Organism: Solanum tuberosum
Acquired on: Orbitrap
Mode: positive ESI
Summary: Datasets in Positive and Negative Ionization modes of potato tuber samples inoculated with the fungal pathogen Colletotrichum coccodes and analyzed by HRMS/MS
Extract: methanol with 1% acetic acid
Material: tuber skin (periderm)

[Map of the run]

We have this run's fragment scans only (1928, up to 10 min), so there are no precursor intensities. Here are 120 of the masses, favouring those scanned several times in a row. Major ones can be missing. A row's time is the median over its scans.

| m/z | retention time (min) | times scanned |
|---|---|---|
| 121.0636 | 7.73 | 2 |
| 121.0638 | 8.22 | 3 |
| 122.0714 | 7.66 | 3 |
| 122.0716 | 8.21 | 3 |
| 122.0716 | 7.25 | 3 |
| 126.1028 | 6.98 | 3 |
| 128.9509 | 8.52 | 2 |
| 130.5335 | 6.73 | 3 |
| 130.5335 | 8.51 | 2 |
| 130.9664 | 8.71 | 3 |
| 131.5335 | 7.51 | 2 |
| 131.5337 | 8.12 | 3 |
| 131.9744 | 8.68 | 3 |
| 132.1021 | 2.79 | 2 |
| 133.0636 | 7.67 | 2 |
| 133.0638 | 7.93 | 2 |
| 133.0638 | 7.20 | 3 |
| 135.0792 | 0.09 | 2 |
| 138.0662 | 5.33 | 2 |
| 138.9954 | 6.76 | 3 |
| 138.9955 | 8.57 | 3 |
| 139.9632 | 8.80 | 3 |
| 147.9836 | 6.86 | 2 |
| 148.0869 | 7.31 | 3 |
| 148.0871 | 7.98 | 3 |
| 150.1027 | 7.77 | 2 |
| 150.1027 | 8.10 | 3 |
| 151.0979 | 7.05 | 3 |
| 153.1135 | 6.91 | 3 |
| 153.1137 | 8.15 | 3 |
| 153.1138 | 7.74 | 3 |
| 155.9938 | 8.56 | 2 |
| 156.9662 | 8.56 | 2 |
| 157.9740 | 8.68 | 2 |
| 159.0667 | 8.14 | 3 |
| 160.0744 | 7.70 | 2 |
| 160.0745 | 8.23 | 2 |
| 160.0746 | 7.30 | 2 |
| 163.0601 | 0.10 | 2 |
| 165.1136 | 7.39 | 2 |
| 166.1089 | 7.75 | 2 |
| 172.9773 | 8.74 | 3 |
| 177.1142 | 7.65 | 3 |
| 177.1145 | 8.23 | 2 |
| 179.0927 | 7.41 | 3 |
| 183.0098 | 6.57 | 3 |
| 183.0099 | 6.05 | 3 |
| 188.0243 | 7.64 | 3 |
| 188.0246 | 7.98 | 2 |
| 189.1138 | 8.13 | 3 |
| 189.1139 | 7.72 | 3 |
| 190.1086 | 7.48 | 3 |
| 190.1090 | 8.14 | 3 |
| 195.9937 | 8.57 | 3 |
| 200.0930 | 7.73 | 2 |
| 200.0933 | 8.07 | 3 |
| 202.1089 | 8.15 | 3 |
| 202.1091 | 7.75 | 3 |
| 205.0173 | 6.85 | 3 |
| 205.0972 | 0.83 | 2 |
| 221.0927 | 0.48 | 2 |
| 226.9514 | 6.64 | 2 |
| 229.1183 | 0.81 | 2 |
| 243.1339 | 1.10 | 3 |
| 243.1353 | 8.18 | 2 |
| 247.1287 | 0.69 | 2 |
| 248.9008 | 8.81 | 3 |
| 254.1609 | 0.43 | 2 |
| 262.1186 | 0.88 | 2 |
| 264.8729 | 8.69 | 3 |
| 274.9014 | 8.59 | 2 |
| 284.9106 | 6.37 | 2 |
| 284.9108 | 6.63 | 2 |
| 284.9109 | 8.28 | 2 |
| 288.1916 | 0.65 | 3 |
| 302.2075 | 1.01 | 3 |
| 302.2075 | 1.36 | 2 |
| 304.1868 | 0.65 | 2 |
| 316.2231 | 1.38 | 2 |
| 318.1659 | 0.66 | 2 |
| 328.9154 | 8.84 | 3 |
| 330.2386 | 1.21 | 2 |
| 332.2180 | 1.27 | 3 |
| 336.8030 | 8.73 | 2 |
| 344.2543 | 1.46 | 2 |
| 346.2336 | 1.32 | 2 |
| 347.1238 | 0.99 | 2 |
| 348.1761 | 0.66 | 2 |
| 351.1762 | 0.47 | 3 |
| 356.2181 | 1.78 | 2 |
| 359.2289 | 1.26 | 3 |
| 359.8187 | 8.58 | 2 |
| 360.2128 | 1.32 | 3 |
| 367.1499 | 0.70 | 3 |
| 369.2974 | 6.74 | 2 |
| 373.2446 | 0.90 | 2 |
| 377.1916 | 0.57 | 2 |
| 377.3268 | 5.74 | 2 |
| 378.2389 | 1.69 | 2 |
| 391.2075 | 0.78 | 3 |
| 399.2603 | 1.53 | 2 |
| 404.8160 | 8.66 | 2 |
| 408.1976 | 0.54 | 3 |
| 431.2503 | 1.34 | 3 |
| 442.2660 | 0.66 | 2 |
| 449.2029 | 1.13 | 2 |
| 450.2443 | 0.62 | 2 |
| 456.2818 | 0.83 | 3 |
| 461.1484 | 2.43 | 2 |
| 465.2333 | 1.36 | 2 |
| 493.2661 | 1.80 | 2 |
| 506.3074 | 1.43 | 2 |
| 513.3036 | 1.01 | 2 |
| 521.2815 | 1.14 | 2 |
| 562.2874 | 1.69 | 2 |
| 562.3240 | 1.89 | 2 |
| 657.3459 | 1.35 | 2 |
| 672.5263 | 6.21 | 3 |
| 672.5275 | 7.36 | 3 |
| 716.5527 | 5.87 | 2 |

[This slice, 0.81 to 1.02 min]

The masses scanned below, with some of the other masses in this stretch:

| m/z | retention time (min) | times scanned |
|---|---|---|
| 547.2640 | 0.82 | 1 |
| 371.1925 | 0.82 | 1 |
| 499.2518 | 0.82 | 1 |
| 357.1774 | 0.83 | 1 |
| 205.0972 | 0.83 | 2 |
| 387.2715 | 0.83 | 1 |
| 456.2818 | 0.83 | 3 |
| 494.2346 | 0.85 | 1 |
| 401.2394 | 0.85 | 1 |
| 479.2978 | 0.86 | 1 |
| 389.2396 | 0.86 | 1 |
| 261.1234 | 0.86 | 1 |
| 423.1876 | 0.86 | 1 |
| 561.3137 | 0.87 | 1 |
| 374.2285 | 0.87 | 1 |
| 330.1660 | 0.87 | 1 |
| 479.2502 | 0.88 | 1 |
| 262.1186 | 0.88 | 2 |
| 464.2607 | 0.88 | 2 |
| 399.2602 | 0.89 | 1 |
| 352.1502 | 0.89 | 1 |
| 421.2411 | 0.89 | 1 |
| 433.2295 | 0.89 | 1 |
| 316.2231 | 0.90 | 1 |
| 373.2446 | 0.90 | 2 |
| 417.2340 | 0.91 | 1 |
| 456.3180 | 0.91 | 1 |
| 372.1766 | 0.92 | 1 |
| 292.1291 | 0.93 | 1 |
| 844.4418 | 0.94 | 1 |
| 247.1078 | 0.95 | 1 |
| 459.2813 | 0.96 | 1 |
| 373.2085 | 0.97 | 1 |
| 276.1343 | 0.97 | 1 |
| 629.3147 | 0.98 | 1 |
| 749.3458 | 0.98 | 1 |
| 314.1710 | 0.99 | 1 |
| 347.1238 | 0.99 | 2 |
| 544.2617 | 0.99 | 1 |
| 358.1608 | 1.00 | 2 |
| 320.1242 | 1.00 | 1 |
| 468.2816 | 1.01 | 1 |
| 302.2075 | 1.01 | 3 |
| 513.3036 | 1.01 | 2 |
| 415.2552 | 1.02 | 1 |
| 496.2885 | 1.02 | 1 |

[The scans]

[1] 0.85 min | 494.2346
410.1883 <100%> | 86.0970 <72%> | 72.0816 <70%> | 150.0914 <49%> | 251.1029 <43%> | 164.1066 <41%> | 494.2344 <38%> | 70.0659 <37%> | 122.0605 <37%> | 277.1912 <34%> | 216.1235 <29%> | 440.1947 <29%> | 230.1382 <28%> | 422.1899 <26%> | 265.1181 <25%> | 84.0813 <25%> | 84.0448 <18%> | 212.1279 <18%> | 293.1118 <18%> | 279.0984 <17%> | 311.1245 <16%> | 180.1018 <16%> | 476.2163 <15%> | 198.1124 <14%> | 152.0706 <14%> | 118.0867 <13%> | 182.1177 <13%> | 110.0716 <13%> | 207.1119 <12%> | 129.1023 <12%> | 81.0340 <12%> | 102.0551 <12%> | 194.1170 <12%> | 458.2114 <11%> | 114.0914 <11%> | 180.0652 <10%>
By mass alone: 152.0706 C8H10NO2+, 150.0914 C9H12NO+, 129.1023 C6H13N2O+, 122.0605 C7H8NO+, 118.0867 C5H12NO2+, 114.0914 C6H12NO+, 110.0716 C5H8N3+, 102.0551 C4H8NO2+, 86.0970 C5H12N+, 84.0813 C5H10N+, 84.0448 C4H6NO+, 81.0340 C5H5O+. Possible markers: 86.0970 (leucine or isoleucine immonium), 84.0813 (lysine or pipecolate immonium), 84.0448 (glutamate or glutamine fragment). Formula: undetermined. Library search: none.

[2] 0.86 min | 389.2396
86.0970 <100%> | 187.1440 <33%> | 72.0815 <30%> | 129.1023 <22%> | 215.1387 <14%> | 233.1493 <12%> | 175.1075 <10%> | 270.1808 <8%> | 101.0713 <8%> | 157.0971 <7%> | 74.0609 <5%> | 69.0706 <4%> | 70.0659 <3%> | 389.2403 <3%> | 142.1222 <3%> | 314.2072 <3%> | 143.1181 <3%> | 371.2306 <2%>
Likely formula C17H32N4O6 ([M+H]+, ion C17H33N4O6+). (p = 0.96). Class: Polypeptides.
Peak formulas, by exact mass:
- 72.0815 C4H10N+
- 74.0609 C3H8NO+
- 86.0970 C5H12N+
- 101.0713 C4H9N2O+
- 129.1023 C6H13N2O+
- 157.0971 C7H13N2O2+
- 175.1075 C7H15N2O3+
- 187.1440 C9H19N2O2+
- 215.1387 C10H19N2O3+
- 233.1493 C10H21N2O4+
- 270.1808 C13H24N3O3+
- 389.2403 precursor

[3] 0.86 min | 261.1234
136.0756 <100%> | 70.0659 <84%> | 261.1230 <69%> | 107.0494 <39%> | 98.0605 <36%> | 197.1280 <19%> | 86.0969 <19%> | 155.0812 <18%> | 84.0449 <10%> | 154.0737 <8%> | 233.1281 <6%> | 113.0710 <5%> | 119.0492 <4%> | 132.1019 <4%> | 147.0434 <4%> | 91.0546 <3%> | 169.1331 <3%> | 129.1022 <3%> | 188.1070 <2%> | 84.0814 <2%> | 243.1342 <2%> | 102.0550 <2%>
[M+H]+, C14H16N2O3, O=C1C(Cc2ccc(O)cc2)N=C(O)C2CCCN12, cyclo(tyrosyl-prolyl) [level 2]. Belongs to Organic acids and derivatives / Carboxylic acids and derivatives.
Peak formulas, by exact mass:
- 70.0659 C4H8N+ pyrrolinium (proline/pyrrolidine immonium)
- 98.0605 C5H8NO+
- 107.0494 C7H7O+ hydroxybenzyl
- 113.0710 C5H9N2O+
- 119.0492 C8H7O+
- 136.0756 C8H10NO+ tyrosine immonium
- 147.0434 C9H7O2+
- 155.0812 C7H11N2O2+ (piece *C1N=C(O)C2CCCN2C1=O)
- 188.1070 C12H14NO+ (loss of C2H3NO2)
- 233.1281 C13H17N2O2+ (loss of CO)
- 261.1230 precursor

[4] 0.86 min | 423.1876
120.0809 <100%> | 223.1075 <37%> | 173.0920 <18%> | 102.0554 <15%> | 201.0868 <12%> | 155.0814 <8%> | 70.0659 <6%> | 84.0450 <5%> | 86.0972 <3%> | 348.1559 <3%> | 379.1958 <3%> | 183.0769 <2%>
Likely formula C19H26N4O7 ([M+H]+, ion C19H27N4O7+). (p = 1.00). Class: Polypeptides.
Structure candidates for C19H26N4O7 [M+H]+, most likely first:
- CC(NC(=O)C(N)CCC(=O)O)C(=O)NC(Cc1ccccc1)C(=O)NCC(=O)O (in silico) (16%)
- none of these (84%)
Peak formulas, by exact mass:
- 70.0659 C4H8N+
- 84.0450 C4H6NO+
- 102.0554 C4H8NO2+
- 120.0809 C8H10N+
- 155.0814 C7H11N2O2+
- 173.0920 C7H13N2O3+
- 201.0868 C8H13N2O4+
- 223.1075 C11H15N2O3+

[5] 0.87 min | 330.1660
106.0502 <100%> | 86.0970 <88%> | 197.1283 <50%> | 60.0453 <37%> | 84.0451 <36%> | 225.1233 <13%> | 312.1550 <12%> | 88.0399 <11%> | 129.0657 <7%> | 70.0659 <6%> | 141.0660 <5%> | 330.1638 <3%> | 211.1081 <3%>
Ion formula C14H24N3O6+; adduct and structure open. (p = 1.00). Class: Carboxylic acids and derivatives.
Structure candidates, most likely first:
- Glu-Leu-Ser, CC(C)CC(NC(=O)C(N)CCC(=O)O)C(=O)NC(CO)C(=O)O as [M+H-H2O]+ (12%)
- CC(C)CC(NC(=O)C1CCC(=O)N1)C(=O)NC(CO)C(=O)O as [M+H]+ (in silico) (7%)
- Glu-Ile-Ser, CCC(C)C(NC(=O)C(N)CCC(=O)O)C(=O)NC(CO)C(=O)O as [M+H-H2O]+ (4%)
- none of these (77%)
Peak formulas, by exact mass:
- 60.0453 C2H6NO+
- 70.0659 C4H8N+
- 84.0451 C4H6NO+
- 86.0970 C5H12N+
- 88.0399 C3H6NO2+
- 106.0502 C3H8NO3+
- 129.0657 C5H9N2O2+
- 141.0660 C6H9N2O2+
- 197.1283 C10H17N2O2+
- 225.1233 C11H17N2O3+
- 312.1550 C14H22N3O5+ (loss of H2O)
- 330.1638 precursor

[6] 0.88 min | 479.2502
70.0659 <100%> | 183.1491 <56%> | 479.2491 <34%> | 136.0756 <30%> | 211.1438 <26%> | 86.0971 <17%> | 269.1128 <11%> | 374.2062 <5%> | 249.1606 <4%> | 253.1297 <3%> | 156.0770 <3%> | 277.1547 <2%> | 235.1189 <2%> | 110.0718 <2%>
Likely formula C23H34N4O7 ([M+H]+, ion C23H35N4O7+). (p = 1.00). Class: Polypeptides.
Structure candidates for C23H34N4O7 [M+H]+, most likely first:
- CCC(C)C(NC(=O)C1CCCN1)C(=O)NC(Cc1ccc(O)cc1)C(=O)NC(CO)C(=O)O (in silico) (13%)
- CC(C)CC(NC(=O)C1CCCN1)C(=O)NC(Cc1ccc(O)cc1)C(=O)NC(CO)C(=O)O (in silico) (9%)
- none of these (78%)
Peak formulas, by exact mass:
- 70.0659 C4H8N+
- 86.0971 C5H12N+
- 136.0756 C8H10NO+
- 183.1491 C10H19N2O+
- 211.1438 C11H19N2O2+
- 269.1128 C12H17N2O5+
- 479.2491 precursor

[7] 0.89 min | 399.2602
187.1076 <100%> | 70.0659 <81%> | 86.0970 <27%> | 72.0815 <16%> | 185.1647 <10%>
Likely formula C19H34N4O5 ([M+H]+, ion C19H35N4O5+). (p = 0.99). Class: Polypeptides.
Structure candidates for C19H34N4O5 [M+H]+, most likely first:
- CC(C)CC(N)C(=O)NC(C(=O)N1CCCC1C(=O)NC(C)C(=O)O)C(C)C (in silico) (6%)
- CCC(C)C(N)C(=O)NC(C(=O)N1CCCC1C(=O)NC(C)C(=O)O)C(C)C (in silico) (4%)
- CCC(C)C(NC(=O)C(N)C(C)C)C(=O)N1CCCC1C(=O)NC(C)C(=O)O (in silico) (4%)
- none of these (86%)
Peak formulas, by exact mass:
- 70.0659 C4H8N+
- 72.0815 C4H10N+
- 86.0970 C5H12N+
- 185.1647 C10H21N2O+
- 187.1076 C8H15N2O3+

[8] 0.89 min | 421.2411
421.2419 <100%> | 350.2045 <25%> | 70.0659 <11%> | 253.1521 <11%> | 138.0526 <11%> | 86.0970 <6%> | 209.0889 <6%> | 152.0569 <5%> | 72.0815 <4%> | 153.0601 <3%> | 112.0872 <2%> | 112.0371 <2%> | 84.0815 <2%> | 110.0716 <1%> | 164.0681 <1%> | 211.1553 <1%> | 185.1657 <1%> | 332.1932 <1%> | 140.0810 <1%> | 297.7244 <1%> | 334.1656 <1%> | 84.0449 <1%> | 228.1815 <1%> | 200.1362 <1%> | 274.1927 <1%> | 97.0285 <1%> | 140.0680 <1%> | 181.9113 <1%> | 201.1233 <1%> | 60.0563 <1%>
Comes out with scan 7, and the two masses fit one molecule, C19H34N4O5, as [M+H]+ there and [M+Na]+ here. That would make the ion C19H34N4NaO5+.
Peak formulas, by exact mass:
- 70.0659 C4H8N+
- 72.0815 C4H10N+
- 84.0815 C5H10N+
- 86.0970 C5H12N+
- 110.0716 C5H8N3+
- 112.0371 C3H7NNaO2+
- 112.0872 C5H10N3+
- 138.0526 C5H9NNaO2+
- 164.0681 C7H11NNaO2+
- 185.1657 C10H21N2O+
- 209.0889 C5H13N4O5+
- 211.1553 C10H19N4O+
- 253.1521 C11H22N2NaO3+
- 350.2045 C16H29N3NaO4+ (loss of C3H5NO)
- 421.2419 precursor

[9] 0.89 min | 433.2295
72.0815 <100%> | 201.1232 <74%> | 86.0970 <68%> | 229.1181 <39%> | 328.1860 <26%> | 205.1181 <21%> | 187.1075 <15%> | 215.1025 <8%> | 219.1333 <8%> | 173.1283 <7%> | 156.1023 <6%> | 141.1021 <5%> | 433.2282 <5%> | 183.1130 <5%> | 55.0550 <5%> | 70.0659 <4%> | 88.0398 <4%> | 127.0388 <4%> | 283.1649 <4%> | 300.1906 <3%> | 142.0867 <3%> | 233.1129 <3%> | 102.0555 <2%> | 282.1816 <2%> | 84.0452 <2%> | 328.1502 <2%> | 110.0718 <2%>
Likely formula C18H32N4O8 ([M+H]+, ion C18H33N4O8+). (p = 0.98). Class: Polypeptides.
Peak formulas, by exact mass:
- 55.0550 C4H7+
- 70.0659 C4H8N+
- 72.0815 C4H10N+
- 86.0970 C5H12N+
- 141.1021 C7H13N2O+
- 156.1023 C8H14NO2+
- 173.1283 C8H17N2O2+
- 183.1130 C9H15N2O2+
- 187.1075 C8H15N2O3+
- 201.1232 C9H17N2O3+
- 205.1181 C8H17N2O4+
- 215.1025 C9H15N2O4+
- 219.1333 C9H19N2O4+
- 229.1181 C10H17N2O4+
- 328.1860 C15H26N3O5+
- 433.2282 precursor

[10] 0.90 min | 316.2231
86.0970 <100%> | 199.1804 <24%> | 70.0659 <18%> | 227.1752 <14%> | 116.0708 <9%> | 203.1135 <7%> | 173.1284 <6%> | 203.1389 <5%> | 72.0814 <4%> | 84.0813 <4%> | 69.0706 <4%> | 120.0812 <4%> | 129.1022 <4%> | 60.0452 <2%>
Likely formula C15H29N3O4 ([M+H]+, ion C15H30N3O4+). (p = 0.97).
Peak formulas, by exact mass:
- 69.0706 C5H9+
- 70.0659 C4H8N+
- 72.0814 C4H10N+
- 84.0813 C5H10N+
- 86.0970 C5H12N+
- 116.0708 C5H10NO2+
- 173.1284 C8H17N2O2+
- 199.1804 C11H23N2O+
- 203.1389 C9H19N2O3+
- 227.1752 C12H23N2O2+ (loss of C3H7NO2)

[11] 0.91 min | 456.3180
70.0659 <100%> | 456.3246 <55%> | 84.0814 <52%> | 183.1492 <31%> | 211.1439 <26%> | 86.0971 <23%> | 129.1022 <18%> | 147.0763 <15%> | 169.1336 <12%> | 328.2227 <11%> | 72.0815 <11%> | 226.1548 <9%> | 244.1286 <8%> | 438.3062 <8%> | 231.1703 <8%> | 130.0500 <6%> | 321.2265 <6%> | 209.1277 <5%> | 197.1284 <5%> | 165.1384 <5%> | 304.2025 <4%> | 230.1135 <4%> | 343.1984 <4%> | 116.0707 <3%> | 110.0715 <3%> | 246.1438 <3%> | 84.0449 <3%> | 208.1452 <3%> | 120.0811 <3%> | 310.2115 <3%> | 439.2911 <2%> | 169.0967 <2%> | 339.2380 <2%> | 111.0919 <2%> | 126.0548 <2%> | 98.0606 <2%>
By mass alone: 169.1336 C9H17N2O+, 147.0763 C5H11N2O3+, 130.0500 C5H8NO3+, 129.1022 C6H13N2O+, 86.0971 C5H12N+, 84.0814 C5H10N+. Possible markers: 86.0971 (leucine or isoleucine immonium), 84.0814 (lysine or pipecolate immonium). Formula: undetermined. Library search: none.

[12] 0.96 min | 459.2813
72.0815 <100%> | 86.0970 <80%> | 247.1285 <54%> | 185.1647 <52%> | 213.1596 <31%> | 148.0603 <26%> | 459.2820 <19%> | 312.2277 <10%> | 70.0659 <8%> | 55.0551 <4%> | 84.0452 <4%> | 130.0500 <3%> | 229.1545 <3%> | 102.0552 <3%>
Likely formula C21H38N4O7 ([M+H]+, ion C21H39N4O7+). (p = 1.00). Class: Polypeptides.
Peak formulas, by exact mass:
- 55.0551 C4H7+
- 70.0659 C4H8N+
- 72.0815 C4H10N+
- 86.0970 C5H12N+
- 148.0603 C5H10NO4+
- 185.1647 C10H21N2O+
- 213.1596 C11H21N2O2+
- 247.1285 C10H19N2O5+
- 312.2277 C16H30N3O3+
- 459.2820 precursor

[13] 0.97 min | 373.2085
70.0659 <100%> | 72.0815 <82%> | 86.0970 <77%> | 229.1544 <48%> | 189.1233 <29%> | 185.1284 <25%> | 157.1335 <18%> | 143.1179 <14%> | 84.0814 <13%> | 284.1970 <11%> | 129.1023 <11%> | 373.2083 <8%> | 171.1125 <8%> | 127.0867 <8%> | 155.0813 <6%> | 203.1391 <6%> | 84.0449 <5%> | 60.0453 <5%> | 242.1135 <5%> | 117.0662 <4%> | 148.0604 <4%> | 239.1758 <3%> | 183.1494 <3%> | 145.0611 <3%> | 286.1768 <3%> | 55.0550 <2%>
Likely formula C16H28N4O6 ([M+H]+, ion C16H29N4O6+). (p = 0.96). Class: Polypeptides.
Peak formulas, by exact mass:
- 60.0453 C2H6NO+
- 70.0659 C4H8N+
- 72.0815 C4H10N+
- 84.0449 C4H6NO+
- 84.0814 C5H10N+
- 86.0970 C5H12N+
- 127.0867 C6H11N2O+
- 129.1023 C6H13N2O+
- 143.1179 C7H15N2O+
- 155.0813 C7H11N2O2+
- 157.1335 C8H17N2O+
- 171.1125 C8H15N2O2+
- 185.1284 C9H17N2O2+
- 189.1233 C8H17N2O3+
- 203.1391 C9H19N2O3+
- 229.1544 C11H21N2O3+
- 242.1135 C10H16N3O4+
- 284.1970 C14H26N3O3+ (loss of C2H3NO3)
- 373.2083 precursor

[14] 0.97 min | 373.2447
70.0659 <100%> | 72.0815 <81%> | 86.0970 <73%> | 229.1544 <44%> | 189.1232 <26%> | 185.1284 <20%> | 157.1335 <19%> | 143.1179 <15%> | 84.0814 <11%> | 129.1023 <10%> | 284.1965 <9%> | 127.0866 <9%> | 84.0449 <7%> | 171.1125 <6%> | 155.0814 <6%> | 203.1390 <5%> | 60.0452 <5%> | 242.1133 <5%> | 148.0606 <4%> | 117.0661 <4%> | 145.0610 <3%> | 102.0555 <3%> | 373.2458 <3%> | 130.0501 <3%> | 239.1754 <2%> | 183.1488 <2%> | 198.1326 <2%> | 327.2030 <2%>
Likely formula C17H32N4O5 ([M+H]+, ion C17H33N4O5+). (p = 0.94). Class: Polypeptides.
Peak formulas, by exact mass:
- 60.0452 C2H6NO+
- 70.0659 C4H8N+
- 72.0815 C4H10N+
- 84.0449 C4H6NO+
- 84.0814 C5H10N+
- 86.0970 C5H12N+
- 117.0661 C4H9N2O2+
- 127.0866 C6H11N2O+
- 129.1023 C6H13N2O+
- 143.1179 C7H15N2O+
- 148.0606 C5H10NO4+
- 155.0814 C7H11N2O2+
- 157.1335 C8H17N2O+
- 171.1125 C8H15N2O2+
- 185.1284 C9H17N2O2+
- 189.1232 C8H17N2O3+
- 203.1390 C9H19N2O3+
- 229.1544 C11H21N2O3+
- 242.1133 C10H16N3O4+
- 284.1965 C14H26N3O3+ (loss of C3H7NO2)
- 373.2458 precursor

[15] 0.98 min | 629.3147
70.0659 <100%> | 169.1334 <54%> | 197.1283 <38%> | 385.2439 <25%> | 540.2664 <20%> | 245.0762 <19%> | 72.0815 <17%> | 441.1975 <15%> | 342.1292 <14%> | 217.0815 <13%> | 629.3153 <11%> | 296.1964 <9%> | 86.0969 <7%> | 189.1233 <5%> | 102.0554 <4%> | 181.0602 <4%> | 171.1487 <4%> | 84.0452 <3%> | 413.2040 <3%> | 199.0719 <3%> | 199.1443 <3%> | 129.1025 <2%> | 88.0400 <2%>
Likely formula C27H44N6O11 ([M+H]+, ion C27H45N6O11+). (p = 0.98). Class: Polypeptides.
Structure candidates for C27H44N6O11 [M+H]+, most likely first:
- CC(NC(=O)C(NC(=O)C(NC(=O)C1CCCN1C(=O)C(CCC(=O)O)NC(=O)C(N)CC(=O)O)C(C)C)C(C)C)C(=O)O (in silico) (13%)
- none of these (87%)
Peak formulas, by exact mass:
- 70.0659 C4H8N+
- 72.0815 C4H10N+
- 86.0969 C5H12N+
- 102.0554 C4H8NO2+
- 169.1334 C9H17N2O+
- 189.1233 C8H17N2O3+
- 197.1283 C10H17N2O2+
- 217.0815 C8H13N2O5+
- 296.1964 C15H26N3O3+
- 441.1975 C19H29N4O8+
- 540.2664 C24H38N5O9+ (loss of C3H7NO2)
- 629.3153 precursor

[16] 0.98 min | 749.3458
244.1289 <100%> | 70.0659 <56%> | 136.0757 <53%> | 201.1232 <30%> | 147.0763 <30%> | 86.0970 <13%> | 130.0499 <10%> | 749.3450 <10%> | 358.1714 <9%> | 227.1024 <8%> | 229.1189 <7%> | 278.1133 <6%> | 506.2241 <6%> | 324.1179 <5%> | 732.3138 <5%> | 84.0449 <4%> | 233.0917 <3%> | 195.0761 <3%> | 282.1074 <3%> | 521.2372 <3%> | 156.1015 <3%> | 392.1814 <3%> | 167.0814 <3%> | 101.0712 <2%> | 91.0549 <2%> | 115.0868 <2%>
Likely formula C33H48N8O12 ([M+H]+, ion C33H49N8O12+). (p = 1.00). Class: Polypeptides.
Peak formulas, by exact mass:
- 70.0659 C4H8N+
- 86.0970 C5H12N+
- 130.0499 C5H8NO3+
- 136.0757 C8H10NO+
- 147.0763 C5H11N2O3+
- 201.1232 C9H17N2O3+
- 227.1024 C10H15N2O4+
- 229.1189 C10H17N2O4+
- 244.1289 C10H18N3O4+
- 278.1133 C13H16N3O4+
- 749.3450 precursor

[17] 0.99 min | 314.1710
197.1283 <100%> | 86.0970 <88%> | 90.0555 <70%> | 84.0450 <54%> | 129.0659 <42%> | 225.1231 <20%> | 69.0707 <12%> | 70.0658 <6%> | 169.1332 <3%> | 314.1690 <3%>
Ion formula C14H24N3O5+; adduct and structure open. (p = 1.00).
Peak formulas, by exact mass:
- 69.0707 C5H9+
- 70.0658 C4H8N+
- 84.0450 C4H6NO+
- 86.0970 C5H12N+
- 90.0555 C3H8NO2+
- 129.0659 C5H9N2O2+
- 197.1283 C10H17N2O2+
- 225.1231 C11H17N2O3+ (loss of C3H7NO2)
- 314.1690 precursor

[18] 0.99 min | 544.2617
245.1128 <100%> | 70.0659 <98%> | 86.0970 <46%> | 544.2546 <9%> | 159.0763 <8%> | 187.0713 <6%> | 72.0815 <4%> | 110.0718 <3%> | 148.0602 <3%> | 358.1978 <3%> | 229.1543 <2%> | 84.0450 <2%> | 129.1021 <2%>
Likely formula C23H37N5O10 ([M+H]+, ion C23H38N5O10+). (p = 0.99). Class: Polypeptides.
Peak formulas, by exact mass:
- 70.0659 C4H8N+
- 72.0815 C4H10N+
- 86.0970 C5H12N+
- 159.0763 C6H11N2O3+
- 187.0713 C7H11N2O4+
- 245.1128 C10H17N2O5+

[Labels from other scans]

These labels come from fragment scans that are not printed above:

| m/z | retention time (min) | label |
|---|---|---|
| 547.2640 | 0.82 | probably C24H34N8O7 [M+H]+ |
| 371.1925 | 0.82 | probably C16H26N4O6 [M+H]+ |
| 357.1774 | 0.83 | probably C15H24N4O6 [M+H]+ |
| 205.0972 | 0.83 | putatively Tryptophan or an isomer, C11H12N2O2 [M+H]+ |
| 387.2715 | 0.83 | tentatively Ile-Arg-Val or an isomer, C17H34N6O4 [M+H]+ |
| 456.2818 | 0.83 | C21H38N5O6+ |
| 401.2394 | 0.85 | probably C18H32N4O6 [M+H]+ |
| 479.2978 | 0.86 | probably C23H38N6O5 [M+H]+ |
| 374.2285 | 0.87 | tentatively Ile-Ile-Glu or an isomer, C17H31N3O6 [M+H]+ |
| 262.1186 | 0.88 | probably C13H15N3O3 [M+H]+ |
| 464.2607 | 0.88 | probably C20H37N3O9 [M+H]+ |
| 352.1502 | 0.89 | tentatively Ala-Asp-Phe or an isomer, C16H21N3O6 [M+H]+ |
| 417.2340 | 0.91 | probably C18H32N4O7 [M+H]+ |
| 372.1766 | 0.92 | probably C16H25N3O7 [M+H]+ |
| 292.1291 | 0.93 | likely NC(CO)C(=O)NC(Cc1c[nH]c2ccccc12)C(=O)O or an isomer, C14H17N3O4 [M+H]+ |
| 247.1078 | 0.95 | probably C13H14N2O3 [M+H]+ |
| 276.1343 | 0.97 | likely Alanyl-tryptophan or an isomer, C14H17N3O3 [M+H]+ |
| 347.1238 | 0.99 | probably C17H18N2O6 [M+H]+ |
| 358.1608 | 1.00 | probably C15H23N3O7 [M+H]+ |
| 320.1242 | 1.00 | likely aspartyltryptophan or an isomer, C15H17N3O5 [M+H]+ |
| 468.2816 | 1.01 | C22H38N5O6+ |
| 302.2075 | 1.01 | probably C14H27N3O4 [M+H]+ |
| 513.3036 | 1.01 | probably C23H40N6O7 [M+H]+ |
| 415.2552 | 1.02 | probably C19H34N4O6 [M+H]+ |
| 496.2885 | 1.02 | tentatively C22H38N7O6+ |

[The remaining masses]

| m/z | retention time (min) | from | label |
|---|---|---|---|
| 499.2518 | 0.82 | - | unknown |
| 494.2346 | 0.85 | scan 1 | unknown |
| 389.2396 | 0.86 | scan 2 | probably C17H32N4O6 [M+H]+ |
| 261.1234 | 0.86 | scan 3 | putatively cyclo(tyrosyl-prolyl), C14H16N2O3 [M+H]+ |
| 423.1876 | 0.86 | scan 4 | probably C19H26N4O7 [M+H]+ |
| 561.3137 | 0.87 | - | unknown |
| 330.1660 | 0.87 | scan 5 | C14H24N3O6+ |
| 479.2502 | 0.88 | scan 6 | probably C23H34N4O7 [M+H]+ |
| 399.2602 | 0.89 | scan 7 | probably C19H34N4O5 [M+H]+ |
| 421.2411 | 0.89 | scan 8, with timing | probably [M+Na]+ of the molecule that gives 399.2602 (C19H34N4O5) |
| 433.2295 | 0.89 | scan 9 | probably C18H32N4O8 [M+H]+ |
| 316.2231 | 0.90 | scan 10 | probably C15H29N3O4 [M+H]+ |
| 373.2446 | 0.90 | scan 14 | probably C17H32N4O5 [M+H]+ |
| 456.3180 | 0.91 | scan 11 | unknown |
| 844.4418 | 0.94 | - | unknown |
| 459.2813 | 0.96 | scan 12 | probably C21H38N4O7 [M+H]+ |
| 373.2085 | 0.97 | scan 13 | probably C16H28N4O6 [M+H]+ |
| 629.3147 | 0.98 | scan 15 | probably C27H44N6O11 [M+H]+ |
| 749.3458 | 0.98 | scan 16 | probably C33H48N8O12 [M+H]+ |
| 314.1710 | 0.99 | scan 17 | C14H24N3O5+ |
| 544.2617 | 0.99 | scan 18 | probably C23H37N5O10 [M+H]+ |

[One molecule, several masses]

- At 0.89 min, 2 masses probably come from one molecule, C19H34N4O5: 399.2602 [M+H]+ and 421.2411 [M+Na]+.